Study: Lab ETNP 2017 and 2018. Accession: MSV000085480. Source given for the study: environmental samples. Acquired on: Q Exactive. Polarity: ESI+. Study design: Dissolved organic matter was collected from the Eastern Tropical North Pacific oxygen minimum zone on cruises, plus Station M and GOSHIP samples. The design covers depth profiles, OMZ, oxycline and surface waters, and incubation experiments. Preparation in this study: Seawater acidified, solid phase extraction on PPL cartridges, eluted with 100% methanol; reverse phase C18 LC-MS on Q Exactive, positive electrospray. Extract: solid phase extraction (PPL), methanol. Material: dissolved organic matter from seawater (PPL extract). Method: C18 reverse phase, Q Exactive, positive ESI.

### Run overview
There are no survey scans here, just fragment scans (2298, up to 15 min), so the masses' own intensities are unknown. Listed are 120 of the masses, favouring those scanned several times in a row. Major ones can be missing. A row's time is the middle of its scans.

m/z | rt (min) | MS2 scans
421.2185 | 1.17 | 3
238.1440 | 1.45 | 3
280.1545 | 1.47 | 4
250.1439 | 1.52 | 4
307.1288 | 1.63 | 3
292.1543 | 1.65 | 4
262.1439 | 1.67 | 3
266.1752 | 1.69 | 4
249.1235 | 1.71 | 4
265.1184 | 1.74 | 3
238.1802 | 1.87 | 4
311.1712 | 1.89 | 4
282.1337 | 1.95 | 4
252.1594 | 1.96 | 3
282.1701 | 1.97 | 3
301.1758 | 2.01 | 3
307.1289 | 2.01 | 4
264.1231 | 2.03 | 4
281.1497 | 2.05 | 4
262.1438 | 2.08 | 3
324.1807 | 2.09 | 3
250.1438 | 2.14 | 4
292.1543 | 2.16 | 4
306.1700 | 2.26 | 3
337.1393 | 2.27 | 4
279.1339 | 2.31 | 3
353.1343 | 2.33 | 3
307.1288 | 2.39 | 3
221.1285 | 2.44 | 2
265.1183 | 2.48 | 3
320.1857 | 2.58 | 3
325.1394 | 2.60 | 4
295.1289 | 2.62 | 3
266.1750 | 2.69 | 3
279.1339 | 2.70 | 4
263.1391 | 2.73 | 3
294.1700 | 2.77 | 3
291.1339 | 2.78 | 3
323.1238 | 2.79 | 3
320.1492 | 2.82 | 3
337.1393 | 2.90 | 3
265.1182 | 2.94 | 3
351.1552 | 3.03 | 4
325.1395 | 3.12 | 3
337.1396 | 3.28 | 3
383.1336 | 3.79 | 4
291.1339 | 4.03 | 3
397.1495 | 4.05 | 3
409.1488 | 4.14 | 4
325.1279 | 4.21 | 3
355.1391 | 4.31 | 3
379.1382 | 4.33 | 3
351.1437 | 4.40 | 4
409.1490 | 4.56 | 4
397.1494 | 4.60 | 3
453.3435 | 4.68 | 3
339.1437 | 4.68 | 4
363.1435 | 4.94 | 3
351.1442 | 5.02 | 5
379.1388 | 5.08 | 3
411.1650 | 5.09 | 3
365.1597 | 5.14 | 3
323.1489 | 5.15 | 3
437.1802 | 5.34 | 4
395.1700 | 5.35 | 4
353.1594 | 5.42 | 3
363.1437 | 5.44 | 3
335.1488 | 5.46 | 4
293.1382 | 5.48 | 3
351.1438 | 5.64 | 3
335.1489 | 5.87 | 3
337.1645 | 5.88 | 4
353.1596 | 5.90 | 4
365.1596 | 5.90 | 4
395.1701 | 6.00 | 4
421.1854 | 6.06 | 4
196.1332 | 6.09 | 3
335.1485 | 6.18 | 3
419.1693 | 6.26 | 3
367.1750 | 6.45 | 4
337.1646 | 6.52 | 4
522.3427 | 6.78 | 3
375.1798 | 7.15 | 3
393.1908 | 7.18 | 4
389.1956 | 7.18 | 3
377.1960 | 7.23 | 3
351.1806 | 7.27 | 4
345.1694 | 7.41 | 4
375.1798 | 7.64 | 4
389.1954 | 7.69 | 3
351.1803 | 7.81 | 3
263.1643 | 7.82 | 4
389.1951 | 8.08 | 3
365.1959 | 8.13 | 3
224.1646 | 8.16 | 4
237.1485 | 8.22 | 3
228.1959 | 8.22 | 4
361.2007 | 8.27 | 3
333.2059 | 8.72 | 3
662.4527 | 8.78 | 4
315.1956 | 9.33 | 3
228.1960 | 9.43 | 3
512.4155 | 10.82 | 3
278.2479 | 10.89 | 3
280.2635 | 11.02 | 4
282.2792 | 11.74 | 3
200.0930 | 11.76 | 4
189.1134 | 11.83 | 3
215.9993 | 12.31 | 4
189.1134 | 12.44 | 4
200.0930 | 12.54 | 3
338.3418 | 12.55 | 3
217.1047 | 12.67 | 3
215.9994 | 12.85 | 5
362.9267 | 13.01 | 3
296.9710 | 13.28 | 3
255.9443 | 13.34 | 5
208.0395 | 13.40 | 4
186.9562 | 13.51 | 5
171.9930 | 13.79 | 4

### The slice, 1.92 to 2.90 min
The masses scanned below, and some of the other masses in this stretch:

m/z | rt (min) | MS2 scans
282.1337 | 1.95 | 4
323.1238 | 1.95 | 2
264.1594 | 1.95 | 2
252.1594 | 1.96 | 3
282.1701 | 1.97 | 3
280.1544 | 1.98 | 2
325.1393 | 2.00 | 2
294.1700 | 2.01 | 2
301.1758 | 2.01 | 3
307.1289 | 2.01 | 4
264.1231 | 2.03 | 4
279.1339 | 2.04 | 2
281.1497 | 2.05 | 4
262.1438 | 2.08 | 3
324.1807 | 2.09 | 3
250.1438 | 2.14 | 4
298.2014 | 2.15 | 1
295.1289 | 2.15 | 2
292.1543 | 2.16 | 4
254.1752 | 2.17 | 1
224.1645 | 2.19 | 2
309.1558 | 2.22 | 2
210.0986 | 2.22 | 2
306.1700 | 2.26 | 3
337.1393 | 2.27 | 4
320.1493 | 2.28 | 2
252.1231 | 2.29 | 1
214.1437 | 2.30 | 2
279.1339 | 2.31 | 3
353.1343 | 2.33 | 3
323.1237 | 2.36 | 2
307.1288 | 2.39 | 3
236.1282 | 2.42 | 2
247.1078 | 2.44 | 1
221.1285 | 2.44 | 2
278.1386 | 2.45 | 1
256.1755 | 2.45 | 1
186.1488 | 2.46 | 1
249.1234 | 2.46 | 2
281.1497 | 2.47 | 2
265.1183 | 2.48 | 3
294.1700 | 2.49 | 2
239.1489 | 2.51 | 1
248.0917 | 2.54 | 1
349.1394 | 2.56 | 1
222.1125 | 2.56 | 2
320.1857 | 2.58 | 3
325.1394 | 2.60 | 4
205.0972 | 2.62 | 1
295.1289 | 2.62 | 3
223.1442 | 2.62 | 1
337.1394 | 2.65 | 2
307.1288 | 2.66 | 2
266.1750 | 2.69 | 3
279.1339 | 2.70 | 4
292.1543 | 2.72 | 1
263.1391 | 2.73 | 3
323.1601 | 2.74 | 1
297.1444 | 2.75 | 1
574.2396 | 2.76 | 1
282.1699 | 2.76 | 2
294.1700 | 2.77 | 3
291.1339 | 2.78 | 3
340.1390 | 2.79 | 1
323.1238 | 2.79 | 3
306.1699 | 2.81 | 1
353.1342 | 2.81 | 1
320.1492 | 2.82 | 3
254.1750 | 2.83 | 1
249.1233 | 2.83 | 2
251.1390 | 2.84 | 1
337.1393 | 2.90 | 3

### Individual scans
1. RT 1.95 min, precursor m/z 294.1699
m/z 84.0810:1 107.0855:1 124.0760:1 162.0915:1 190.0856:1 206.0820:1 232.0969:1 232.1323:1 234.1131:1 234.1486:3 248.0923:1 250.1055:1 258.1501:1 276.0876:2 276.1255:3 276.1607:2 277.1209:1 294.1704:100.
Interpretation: Composition C16H24NO4+; not identified further.
Peaks:
  84.0810 = C5H10N+
  107.0855 = C8H11+ loss of C8H13NO4
  124.0760 = C7H10NO+ loss of C9H14O3
  162.0915 = C10H12NO+ loss of C6H12O3
  190.0856 = C11H12NO2+ loss of C5H12O2
  206.0820 = C11H12NO3+ loss of C5H12O
  232.0969 = C13H14NO3+
  234.1131 = C13H16NO3+ loss of C3H8O
  234.1486 = C14H20NO2+ loss of C2H4O2
  294.1704 = C16H24NO4+ (precursor)

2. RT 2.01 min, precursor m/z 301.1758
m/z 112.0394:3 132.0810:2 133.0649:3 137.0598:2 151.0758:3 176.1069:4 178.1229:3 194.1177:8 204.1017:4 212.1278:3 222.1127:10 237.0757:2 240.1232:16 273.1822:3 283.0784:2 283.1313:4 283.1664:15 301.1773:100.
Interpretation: Composition C14H25N2O5+; not identified further.
Peaks:
  112.0394 = C5H6NO2+ loss of C9H19NO3
  132.0810 = C9H10N+
  133.0649 = C9H9O+
  137.0598 = C8H9O2+ loss of C6H16N2O3
  151.0758 = C9H11O2+ loss of C5H14N2O3
  176.1069 = C11H14NO+
  178.1229 = C11H16NO+ loss of C3H9NO4
  194.1177 = C11H16NO2+ loss of C3H9NO3
  204.1017 = C12H14NO2+
  212.1278 = C11H18NO3+ loss of C3H7NO2
  222.1127 = C12H16NO3+
  240.1232 = C12H18NO4+ loss of C2H7NO
  283.1664 = C14H23N2O4+ loss of H2O
  301.1773 = C14H25N2O5+ (precursor)

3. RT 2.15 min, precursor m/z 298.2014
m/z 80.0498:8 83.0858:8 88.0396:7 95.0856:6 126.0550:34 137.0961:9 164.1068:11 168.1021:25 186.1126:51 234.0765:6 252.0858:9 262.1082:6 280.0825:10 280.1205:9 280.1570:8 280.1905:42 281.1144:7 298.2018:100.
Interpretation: Composition C16H28NO4+; not identified further.
Peaks:
  80.0498 = C5H6N+
  83.0858 = C6H11+
  88.0396 = C3H6NO2+
  95.0856 = C7H11+
  126.0550 = C6H8NO2+ loss of C10H20O2
  137.0961 = C9H13O+ loss of C7H15NO3
  164.1068 = C10H14NO+ loss of C6H14O3
  168.1021 = C9H14NO2+ loss of C7H14O2
  186.1126 = C9H16NO3+ loss of C7H12O
  280.1905 = C16H26NO3+ loss of H2O
  298.2018 = C16H28NO4+ (precursor)

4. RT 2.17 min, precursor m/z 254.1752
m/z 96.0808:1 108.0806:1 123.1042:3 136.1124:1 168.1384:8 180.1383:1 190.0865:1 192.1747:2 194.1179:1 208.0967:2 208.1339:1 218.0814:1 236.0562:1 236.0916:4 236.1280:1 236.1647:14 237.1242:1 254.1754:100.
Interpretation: Composition C14H24NO3+; not identified further.
Peaks:
  96.0808 = C6H10N+ loss of C8H14O3
  108.0806 = C7H10N+ loss of C7H14O3
  136.1124 = C9H14N+ loss of C5H10O3
  168.1384 = C10H18NO+ loss of C4H6O2
  180.1383 = C11H18NO+ loss of C3H6O2
  192.1747 = C13H22N+ loss of CH2O3
  194.1179 = C11H16NO2+ loss of C3H8O
  208.1339 = C12H18NO2+ loss of C2H6O
  236.1647 = C14H22NO2+ loss of H2O
  254.1754 = C14H24NO3+ (precursor)

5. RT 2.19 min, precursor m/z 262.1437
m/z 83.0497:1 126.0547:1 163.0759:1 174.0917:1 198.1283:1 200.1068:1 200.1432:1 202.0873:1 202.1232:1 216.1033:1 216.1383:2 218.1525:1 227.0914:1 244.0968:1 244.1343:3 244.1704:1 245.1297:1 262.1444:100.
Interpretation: Composition C15H20NO3+; not identified further.
Peaks:
  83.0497 = C5H7O+ loss of C10H13NO2
  126.0547 = C6H8NO2+ loss of C9H12O
  163.0759 = C10H11O2+ loss of C5H9NO
  174.0917 = C11H12NO+ loss of C4H8O2
  198.1283 = C14H16N+ loss of CH2O2 + H2O
  200.1068 = C13H14NO+ loss of C2H6O2
  200.1432 = C14H18N+ loss of CH2O3
  202.0873 = C12H12NO2+ loss of C3H8O
  202.1232 = C13H16NO+ loss of C2H4O2
  216.1383 = C14H18NO+ loss of CH2O2
  244.1343 = C15H18NO2+ loss of H2O
  262.1444 = C15H20NO3+ (precursor)

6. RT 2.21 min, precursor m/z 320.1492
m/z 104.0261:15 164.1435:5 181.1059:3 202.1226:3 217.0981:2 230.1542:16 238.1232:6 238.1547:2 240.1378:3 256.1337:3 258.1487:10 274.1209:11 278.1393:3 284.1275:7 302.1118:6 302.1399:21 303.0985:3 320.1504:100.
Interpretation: Likely formula C17H21NO5 ([M+H]+, ion C17H22NO5+).
Peaks:
  104.0261 = C7H4O+•
  164.1435 = C11H18N+ loss of C6H4O5
  202.1226 = C13H16NO+ loss of C4H6O4
  230.1542 = C15H20NO+ loss of C2H2O4
  238.1232 = C16H16NO+
  240.1378 = C16H18NO+ loss of CH4O4
  256.1337 = C16H18NO2+ loss of CH2O2 + H2O
  258.1487 = C16H20NO2+ loss of CH2O3
  274.1209 = C16H18O4+•
  278.1393 = C15H20NO4+ loss of C2H2O
  284.1275 = C17H18NO3+ loss of 2 H2O
  302.1399 = C17H20NO4+ loss of H2O
  320.1504 = C17H22NO5+ (precursor)

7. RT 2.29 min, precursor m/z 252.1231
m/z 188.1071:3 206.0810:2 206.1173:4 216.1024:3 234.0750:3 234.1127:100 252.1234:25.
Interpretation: Likely formula C13H17NO4 ([M+H]+, ion C13H18NO4+).
Peaks:
  206.1173 = C12H16NO2+ loss of CH2O2
  234.1127 = C13H16NO3+ loss of H2O
  252.1234 = C13H18NO4+ (precursor)

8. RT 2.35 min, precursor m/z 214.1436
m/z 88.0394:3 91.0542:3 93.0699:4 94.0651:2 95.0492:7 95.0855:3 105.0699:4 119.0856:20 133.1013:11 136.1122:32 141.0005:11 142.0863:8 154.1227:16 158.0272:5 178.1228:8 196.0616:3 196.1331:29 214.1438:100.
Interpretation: Composition C11H20NO3+; not identified further.
Peaks:
  88.0394 = C3H6NO2+ loss of C8H14O
  91.0542 = C7H7+
  93.0699 = C7H9+ loss of C4H11NO3
  94.0651 = C6H8N+ loss of C5H12O3
  95.0492 = C6H7O+ loss of C5H13NO2
  95.0855 = C7H11+ loss of C4H9NO3
  105.0699 = C8H9+
  119.0856 = C9H11+
  133.1013 = C10H13+
  136.1122 = C9H14N+ loss of C2H6O3
  142.0863 = C7H12NO2+ loss of C4H8O
  154.1227 = C9H16NO+ loss of C2H4O2
  178.1228 = C11H16NO+ loss of 2 H2O
  196.1331 = C11H18NO2+ loss of H2O
  214.1438 = C11H20NO3+ (precursor)

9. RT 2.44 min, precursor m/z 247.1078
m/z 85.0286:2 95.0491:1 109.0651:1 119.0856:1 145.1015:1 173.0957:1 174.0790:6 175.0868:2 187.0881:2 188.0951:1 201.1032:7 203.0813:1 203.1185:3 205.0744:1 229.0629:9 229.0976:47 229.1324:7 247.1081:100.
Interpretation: Composition C13H15N2O3+; not identified further.
Peaks:
  85.0286 = C4H5O2+ loss of C9H10N2O
  174.0790 = C10H10N2O+•
  201.1032 = C12H13N2O+ loss of CH2O2
  203.1185 = C12H15N2O+ loss of CO2
  229.0976 = C13H13N2O2+ loss of H2O
  247.1081 = C13H15N2O3+ (precursor)

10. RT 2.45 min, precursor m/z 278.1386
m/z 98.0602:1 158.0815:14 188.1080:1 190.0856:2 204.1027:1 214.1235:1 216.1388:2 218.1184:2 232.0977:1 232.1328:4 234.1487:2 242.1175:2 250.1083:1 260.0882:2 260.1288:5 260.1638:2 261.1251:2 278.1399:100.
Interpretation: Composition C15H20NO4+; not identified further.
Peaks:
  98.0602 = C5H8NO+ loss of C10H12O3
  158.0815 = C7H12NO3+ loss of C8H8O
  188.1080 = C12H14NO+ loss of C3H6O3
  190.0856 = C11H12NO2+ loss of C4H8O2
  204.1027 = C12H14NO2+ loss of C3H6O2
  214.1235 = C14H16NO+ loss of CH2O2 + H2O
  216.1388 = C14H18NO+ loss of CH2O3
  218.1184 = C13H16NO2+ loss of C2H4O2
  232.0977 = C13H14NO3+ loss of C2H6O
  232.1328 = C14H18NO2+ loss of CH2O2
  234.1487 = C14H20NO2+ loss of CO2
  242.1175 = C15H16NO2+ loss of 2 H2O
  250.1083 = C13H16NO4+ loss of C2H4
  260.1288 = C15H18NO3+ loss of H2O
  278.1399 = C15H20NO4+ (precursor)

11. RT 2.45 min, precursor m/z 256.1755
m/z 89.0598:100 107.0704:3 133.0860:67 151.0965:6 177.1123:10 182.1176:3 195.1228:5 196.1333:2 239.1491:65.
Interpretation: Best structure, with high confidence: pentaethylene glycol, OCCOCCOCCOCCOCCO (C10H22O6, [M+NH4]+). Likely class: Organooxygen compounds.
Possible structures for C10H22O6 [M+NH4]+ (probability):
  pentaethylene glycol, OCCOCCOCCOCCOCCO, p=0.91
  something else, p=0.09
Peaks:
  89.0598 = C4H9O2+
  133.0860 = C6H13O3+
  151.0965 = C6H15O4+ loss of C4H11NO2
  177.1123 = C8H17O4+
  195.1228 = C8H19O5+ loss of C2H7NO
  239.1491 = C10H23O6+ loss of NH3

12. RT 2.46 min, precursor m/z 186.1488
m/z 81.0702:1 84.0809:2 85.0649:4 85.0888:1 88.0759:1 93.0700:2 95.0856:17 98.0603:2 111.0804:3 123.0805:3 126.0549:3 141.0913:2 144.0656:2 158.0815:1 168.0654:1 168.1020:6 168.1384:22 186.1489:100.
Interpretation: Composition C10H20NO2+; not identified further.
Peaks:
  81.0702 = C6H9+ loss of C4H11NO2
  84.0809 = C5H10N+ loss of C5H10O2
  85.0649 = C5H9O+ loss of C5H11NO
  88.0759 = C4H10NO+ loss of C6H10O
  93.0700 = C7H9+
  95.0856 = C7H11+ loss of C3H9NO2
  98.0603 = C5H8NO+ loss of C5H12O
  111.0804 = C7H11O+ loss of C3H9NO
  123.0805 = C8H11O+
  141.0913 = C8H13O2+ loss of C2H7N
  168.1384 = C10H18NO+ loss of H2O
  186.1489 = C10H20NO2+ (precursor)

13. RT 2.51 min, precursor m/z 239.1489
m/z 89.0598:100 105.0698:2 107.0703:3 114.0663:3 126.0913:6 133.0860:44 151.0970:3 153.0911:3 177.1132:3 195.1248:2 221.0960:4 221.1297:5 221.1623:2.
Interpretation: Elutes with scan 11, and together they fit one molecule, C10H22O6, as [M+NH4]+ there and [M+H]+ here. [M+H]+ of C10H22O6, probably pentaethylene glycol, OCCOCCOCCOCCOCCO.
Possible structures for C10H22O6 [M+H]+ (probability):
  pentaethylene glycol, OCCOCCOCCOCCOCCO, p=0.82
  something else, p=0.18
Peaks:
  89.0598 = C4H9O2+ loss of C6H14O4
  133.0860 = C6H13O3+ loss of C4H10O3

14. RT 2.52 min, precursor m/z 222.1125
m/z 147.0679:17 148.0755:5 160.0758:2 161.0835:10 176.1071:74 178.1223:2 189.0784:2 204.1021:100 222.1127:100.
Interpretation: Likely formula C12H15NO3 ([M+H]+, ion C12H16NO3+).
Peaks:
  147.0679 = C9H9NO+•
  148.0755 = C9H10NO+ loss of C3H6O2
  161.0835 = C10H11NO+•
  176.1071 = C11H14NO+ loss of CH2O2
  204.1021 = C12H14NO2+ loss of H2O
  222.1127 = C12H16NO3+ (precursor)

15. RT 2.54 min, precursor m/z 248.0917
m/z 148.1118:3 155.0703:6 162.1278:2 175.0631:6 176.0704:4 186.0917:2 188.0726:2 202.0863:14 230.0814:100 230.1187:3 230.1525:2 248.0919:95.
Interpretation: Composition C13H14NO4+; not identified further.
Peaks:
  155.0703 = C8H11O3+ loss of C5H3NO
  176.0704 = C10H10NO2+ loss of C3H4O2
  202.0863 = C12H12NO2+ loss of CH2O2
  230.0814 = C13H12NO3+ loss of H2O
  248.0919 = C13H14NO4+ (precursor)

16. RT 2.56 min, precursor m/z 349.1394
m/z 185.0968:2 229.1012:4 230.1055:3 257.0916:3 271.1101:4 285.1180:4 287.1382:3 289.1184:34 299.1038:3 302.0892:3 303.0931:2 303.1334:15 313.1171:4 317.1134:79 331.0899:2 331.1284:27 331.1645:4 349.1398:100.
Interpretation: Likely formula C17H20N2O6 ([M+H]+, ion C17H21N2O6+).
Peaks:
  289.1184 = C15H17N2O4+ loss of C2H4O2
  299.1038 = C16H15N2O4+
  303.1334 = C16H19N2O4+ loss of CH2O2
  317.1134 = C16H17N2O5+ loss of CH4O
  331.1284 = C17H19N2O5+ loss of H2O
  349.1398 = C17H21N2O6+ (precursor)

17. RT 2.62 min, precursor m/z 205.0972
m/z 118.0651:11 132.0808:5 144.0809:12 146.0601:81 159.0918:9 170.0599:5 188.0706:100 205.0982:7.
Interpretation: C11H12N2O2, seen as [M+H]+. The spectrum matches Tryptophan, c1cccc2c(CC(N)C(=O)O)c[nH]c12 (MSI level 2). Ambiguous: O=C(O)CNCc1c[nH]c2ccccc12 fits too.
Peaks:
  118.0651 = C8H8N+ loss of C3H5NO2
  132.0808 = C9H10N+ loss of C2H3NO2
  144.0809 = C10H10N+ loss of CH3NO2
  146.0601 = C9H8NO+ loss of C2H5NO
  159.0918 = C10H11N2+ loss of CH2O2
  170.0599 = C11H8NO+ loss of H2O + NH3
  188.0706 = C11H10NO2+ loss of NH3
  205.0982 = C11H13N2O2+ (precursor)

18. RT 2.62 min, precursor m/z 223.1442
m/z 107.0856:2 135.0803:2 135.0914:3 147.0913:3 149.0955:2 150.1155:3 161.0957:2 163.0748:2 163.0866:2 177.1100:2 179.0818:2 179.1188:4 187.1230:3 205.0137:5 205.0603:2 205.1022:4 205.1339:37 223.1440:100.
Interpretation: Composition C12H19N2O2+; not identified further.
Peaks:
  107.0856 = C8H11+ loss of C4H8N2O2
  135.0803 = C9H11O+ loss of C3H8N2O
  135.0914 = C8H11N2+ loss of C4H8O2
  147.0913 = C9H11N2+ loss of C3H8O2
  149.0955 = C10H13O+ loss of C2H6N2O
  161.0957 = C11H13O+ loss of CH6N2O
  163.0748 = C10H11O2+ loss of C2H8N2
  163.0866 = C9H11N2O+ loss of C3H8O
  179.0818 = C9H11N2O2+ loss of C3H8
  179.1188 = C10H15N2O+ loss of C2H4O
  187.1230 = C12H15N2+ loss of 2 H2O
  205.1339 = C12H17N2O+ loss of H2O
  223.1440 = C12H19N2O2+ (precursor)

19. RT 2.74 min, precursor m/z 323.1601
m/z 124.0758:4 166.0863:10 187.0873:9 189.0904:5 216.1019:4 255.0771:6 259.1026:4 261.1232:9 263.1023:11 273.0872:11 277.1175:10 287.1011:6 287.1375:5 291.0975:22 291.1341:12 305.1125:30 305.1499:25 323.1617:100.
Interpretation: Ion formula probably C16H23N2O5+. This scan alone may not settle the call.
Peaks:
  124.0758 = C7H10NO+ loss of C9H13NO4
  166.0863 = C9H12NO2+ loss of C7H11NO3
  187.0873 = C11H11N2O+ loss of C5H12O4
  189.0904 = C12H13O2+ loss of C4H10N2O3
  216.1019 = C13H14NO2+ loss of C3H9NO3
  261.1232 = C14H17N2O3+ loss of C2H6O2
  263.1023 = C13H15N2O4+ loss of C3H8O
  291.1341 = C15H19N2O4+ loss of CH4O
  305.1499 = C16H21N2O4+ loss of H2O
  323.1617 = C16H23N2O5+ (precursor)

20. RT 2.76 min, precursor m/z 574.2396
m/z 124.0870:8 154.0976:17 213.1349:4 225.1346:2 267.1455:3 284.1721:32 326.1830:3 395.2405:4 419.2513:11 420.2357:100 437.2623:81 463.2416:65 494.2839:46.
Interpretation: Ion formula probably C21H36N9O8S+.
Peaks:
  124.0870 = C6H10N3+
  154.0976 = C7H12N3O+
  284.1721 = C12H22N5O3+
  395.2405 = C18H31N6O4+ loss of C3H5N3O4S
  437.2623 = C19H33N8O4+ loss of C2H3NO4S
  463.2416 = C20H31N8O5+ loss of CH5NO3S
  494.2839 = C21H36N9O5+ loss of SO3

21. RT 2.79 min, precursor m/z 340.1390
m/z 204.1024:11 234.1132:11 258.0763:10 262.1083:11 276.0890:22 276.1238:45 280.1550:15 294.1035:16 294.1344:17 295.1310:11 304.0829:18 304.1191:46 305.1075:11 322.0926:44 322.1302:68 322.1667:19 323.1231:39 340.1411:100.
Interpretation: Ion formula probably C16H22NO7+.
Peaks:
  204.1024 = C12H14NO2+ loss of C4H8O5
  234.1132 = C13H16NO3+ loss of C3H6O4
  258.0763 = C14H12NO4+
  262.1083 = C14H16NO4+ loss of C2H6O3
  276.1238 = C15H18NO4+ loss of CH2O2 + H2O
  294.1344 = C15H20NO5+ loss of CH2O2
  304.1191 = C16H18NO5+ loss of 2 H2O
  340.1411 = C16H22NO7+ (precursor)

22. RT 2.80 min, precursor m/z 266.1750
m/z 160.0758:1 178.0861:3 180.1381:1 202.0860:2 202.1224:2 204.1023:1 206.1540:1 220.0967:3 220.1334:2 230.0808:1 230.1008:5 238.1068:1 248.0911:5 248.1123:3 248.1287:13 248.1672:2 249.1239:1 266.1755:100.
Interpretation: Ion formula probably C15H24NO3+.

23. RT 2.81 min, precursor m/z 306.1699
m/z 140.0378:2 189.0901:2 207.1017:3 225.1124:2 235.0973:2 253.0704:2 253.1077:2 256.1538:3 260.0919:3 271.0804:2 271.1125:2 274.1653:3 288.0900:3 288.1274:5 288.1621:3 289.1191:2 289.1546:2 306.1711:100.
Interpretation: Ion formula probably C17H24NO4+.

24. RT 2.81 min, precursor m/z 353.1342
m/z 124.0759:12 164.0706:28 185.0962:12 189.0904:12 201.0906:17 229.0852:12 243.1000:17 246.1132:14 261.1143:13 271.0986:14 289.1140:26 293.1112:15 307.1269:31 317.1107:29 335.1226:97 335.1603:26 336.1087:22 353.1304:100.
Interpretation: Precursor loses NH3 to 336.1087. Fragments with one fitting formula: 124.0759 C7H10NO+. No confident formula. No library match.

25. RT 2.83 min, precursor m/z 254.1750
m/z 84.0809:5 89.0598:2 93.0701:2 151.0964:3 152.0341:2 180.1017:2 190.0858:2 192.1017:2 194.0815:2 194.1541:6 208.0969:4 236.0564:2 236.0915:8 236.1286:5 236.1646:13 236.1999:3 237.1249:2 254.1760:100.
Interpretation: Ion formula probably C14H24NO3+.

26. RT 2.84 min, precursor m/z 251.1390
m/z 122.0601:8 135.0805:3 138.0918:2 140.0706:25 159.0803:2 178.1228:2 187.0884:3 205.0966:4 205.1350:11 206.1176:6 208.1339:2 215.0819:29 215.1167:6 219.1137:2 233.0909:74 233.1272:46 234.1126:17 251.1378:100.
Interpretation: Likely formula C13H18N2O3 ([M+H]+, ion C13H19N2O3+).

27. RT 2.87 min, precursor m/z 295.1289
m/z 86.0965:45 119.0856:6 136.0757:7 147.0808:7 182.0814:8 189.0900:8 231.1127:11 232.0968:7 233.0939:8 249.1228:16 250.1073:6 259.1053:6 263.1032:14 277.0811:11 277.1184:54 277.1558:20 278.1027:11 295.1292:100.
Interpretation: Likely formula C14H18N2O5 ([M+H]+, ion C14H19N2O5+).
Peaks:
  86.0965 = C5H12N+
  119.0856 = C9H11+ loss of C5H8N2O5
  136.0757 = C8H10NO+ loss of C6H9NO4
  147.0808 = C10H11O+ loss of C4H8N2O4
  182.0814 = C9H12NO3+ loss of C5H7NO2
  231.1127 = C13H15N2O2+ loss of CH2O2 + H2O
  232.0968 = C13H14NO3+ loss of CH5NO2
  249.1228 = C13H17N2O3+ loss of CH2O2
  250.1073 = C13H16NO4+ loss of CH3NO
  263.1032 = C13H15N2O4+ loss of CH4O
  277.1184 = C14H17N2O4+ loss of H2O
  278.1027 = C14H16NO5+ loss of NH3
  295.1292 = C14H19N2O5+ (precursor)

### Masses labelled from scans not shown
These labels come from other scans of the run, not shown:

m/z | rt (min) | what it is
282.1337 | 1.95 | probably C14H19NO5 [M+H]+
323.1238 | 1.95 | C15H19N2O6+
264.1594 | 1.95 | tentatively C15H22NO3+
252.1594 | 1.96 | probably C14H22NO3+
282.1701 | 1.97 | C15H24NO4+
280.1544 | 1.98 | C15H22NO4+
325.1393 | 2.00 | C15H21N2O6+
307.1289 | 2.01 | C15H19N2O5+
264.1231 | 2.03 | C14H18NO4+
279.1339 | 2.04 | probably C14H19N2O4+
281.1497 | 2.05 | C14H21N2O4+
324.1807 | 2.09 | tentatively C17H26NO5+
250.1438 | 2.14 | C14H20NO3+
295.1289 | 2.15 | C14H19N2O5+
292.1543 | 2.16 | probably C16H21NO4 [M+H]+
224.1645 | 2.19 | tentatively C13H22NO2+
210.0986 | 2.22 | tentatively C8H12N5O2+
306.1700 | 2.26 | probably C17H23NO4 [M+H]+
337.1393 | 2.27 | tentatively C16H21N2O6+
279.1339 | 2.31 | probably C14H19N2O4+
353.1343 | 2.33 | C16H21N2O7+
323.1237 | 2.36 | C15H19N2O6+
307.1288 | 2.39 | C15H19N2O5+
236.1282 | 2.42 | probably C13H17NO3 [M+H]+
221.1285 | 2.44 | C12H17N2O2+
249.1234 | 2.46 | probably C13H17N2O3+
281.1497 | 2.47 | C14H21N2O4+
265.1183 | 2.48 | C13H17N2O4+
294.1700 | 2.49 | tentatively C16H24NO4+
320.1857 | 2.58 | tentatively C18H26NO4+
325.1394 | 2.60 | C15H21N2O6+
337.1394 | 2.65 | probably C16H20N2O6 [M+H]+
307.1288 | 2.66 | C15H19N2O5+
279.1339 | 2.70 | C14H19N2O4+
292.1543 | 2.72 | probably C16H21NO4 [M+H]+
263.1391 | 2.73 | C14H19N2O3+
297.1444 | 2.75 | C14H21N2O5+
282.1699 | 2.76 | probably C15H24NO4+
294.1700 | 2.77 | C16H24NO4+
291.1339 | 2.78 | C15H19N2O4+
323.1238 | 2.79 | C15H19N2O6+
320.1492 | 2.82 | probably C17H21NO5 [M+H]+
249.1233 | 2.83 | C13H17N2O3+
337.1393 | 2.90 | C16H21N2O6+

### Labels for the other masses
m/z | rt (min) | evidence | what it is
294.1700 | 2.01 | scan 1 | C16H24NO4+
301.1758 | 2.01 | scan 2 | C14H25N2O5+
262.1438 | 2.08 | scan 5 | C15H20NO3+
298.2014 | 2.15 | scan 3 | C16H28NO4+
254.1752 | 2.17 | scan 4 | C14H24NO3+
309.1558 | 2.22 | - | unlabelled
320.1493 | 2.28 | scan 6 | probably C17H21NO5 [M+H]+
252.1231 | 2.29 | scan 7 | probably C13H17NO4 [M+H]+
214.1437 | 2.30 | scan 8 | C11H20NO3+
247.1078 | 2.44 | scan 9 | C13H15N2O3+
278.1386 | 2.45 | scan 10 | C15H20NO4+
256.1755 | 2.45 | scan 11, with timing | probably [M+NH4]+ of the molecule that gives 239.1489 (likely pentaethylene glycol), usually a lab contaminant
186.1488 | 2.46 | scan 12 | C10H20NO2+
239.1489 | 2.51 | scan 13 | likely pentaethylene glycol, C10H22O6 [M+H]+, usually a lab contaminant
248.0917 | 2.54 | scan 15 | C13H14NO4+
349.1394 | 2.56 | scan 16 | probably C17H20N2O6 [M+H]+
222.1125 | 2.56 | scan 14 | probably C12H15NO3 [M+H]+
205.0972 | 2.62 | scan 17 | putatively Tryptophan or an isomer, C11H12N2O2 [M+H]+
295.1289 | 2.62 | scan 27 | probably C14H18N2O5 [M+H]+
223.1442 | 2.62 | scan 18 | C12H19N2O2+
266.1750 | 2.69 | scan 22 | tentatively C15H24NO3+
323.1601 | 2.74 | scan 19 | tentatively C16H23N2O5+
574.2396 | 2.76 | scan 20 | tentatively C21H36N9O8S+
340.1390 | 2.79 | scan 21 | tentatively C16H22NO7+
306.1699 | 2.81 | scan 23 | tentatively C17H24NO4+
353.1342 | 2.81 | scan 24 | unlabelled
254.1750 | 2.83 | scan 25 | tentatively C14H24NO3+
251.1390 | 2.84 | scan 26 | probably C13H18N2O3 [M+H]+

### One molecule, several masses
- At 2.51 min, 2 masses probably come from one molecule, likely pentaethylene glycol (C10H22O6), usually a lab contaminant: 239.1489 [M+H]+ and 256.1755 [M+NH4]+.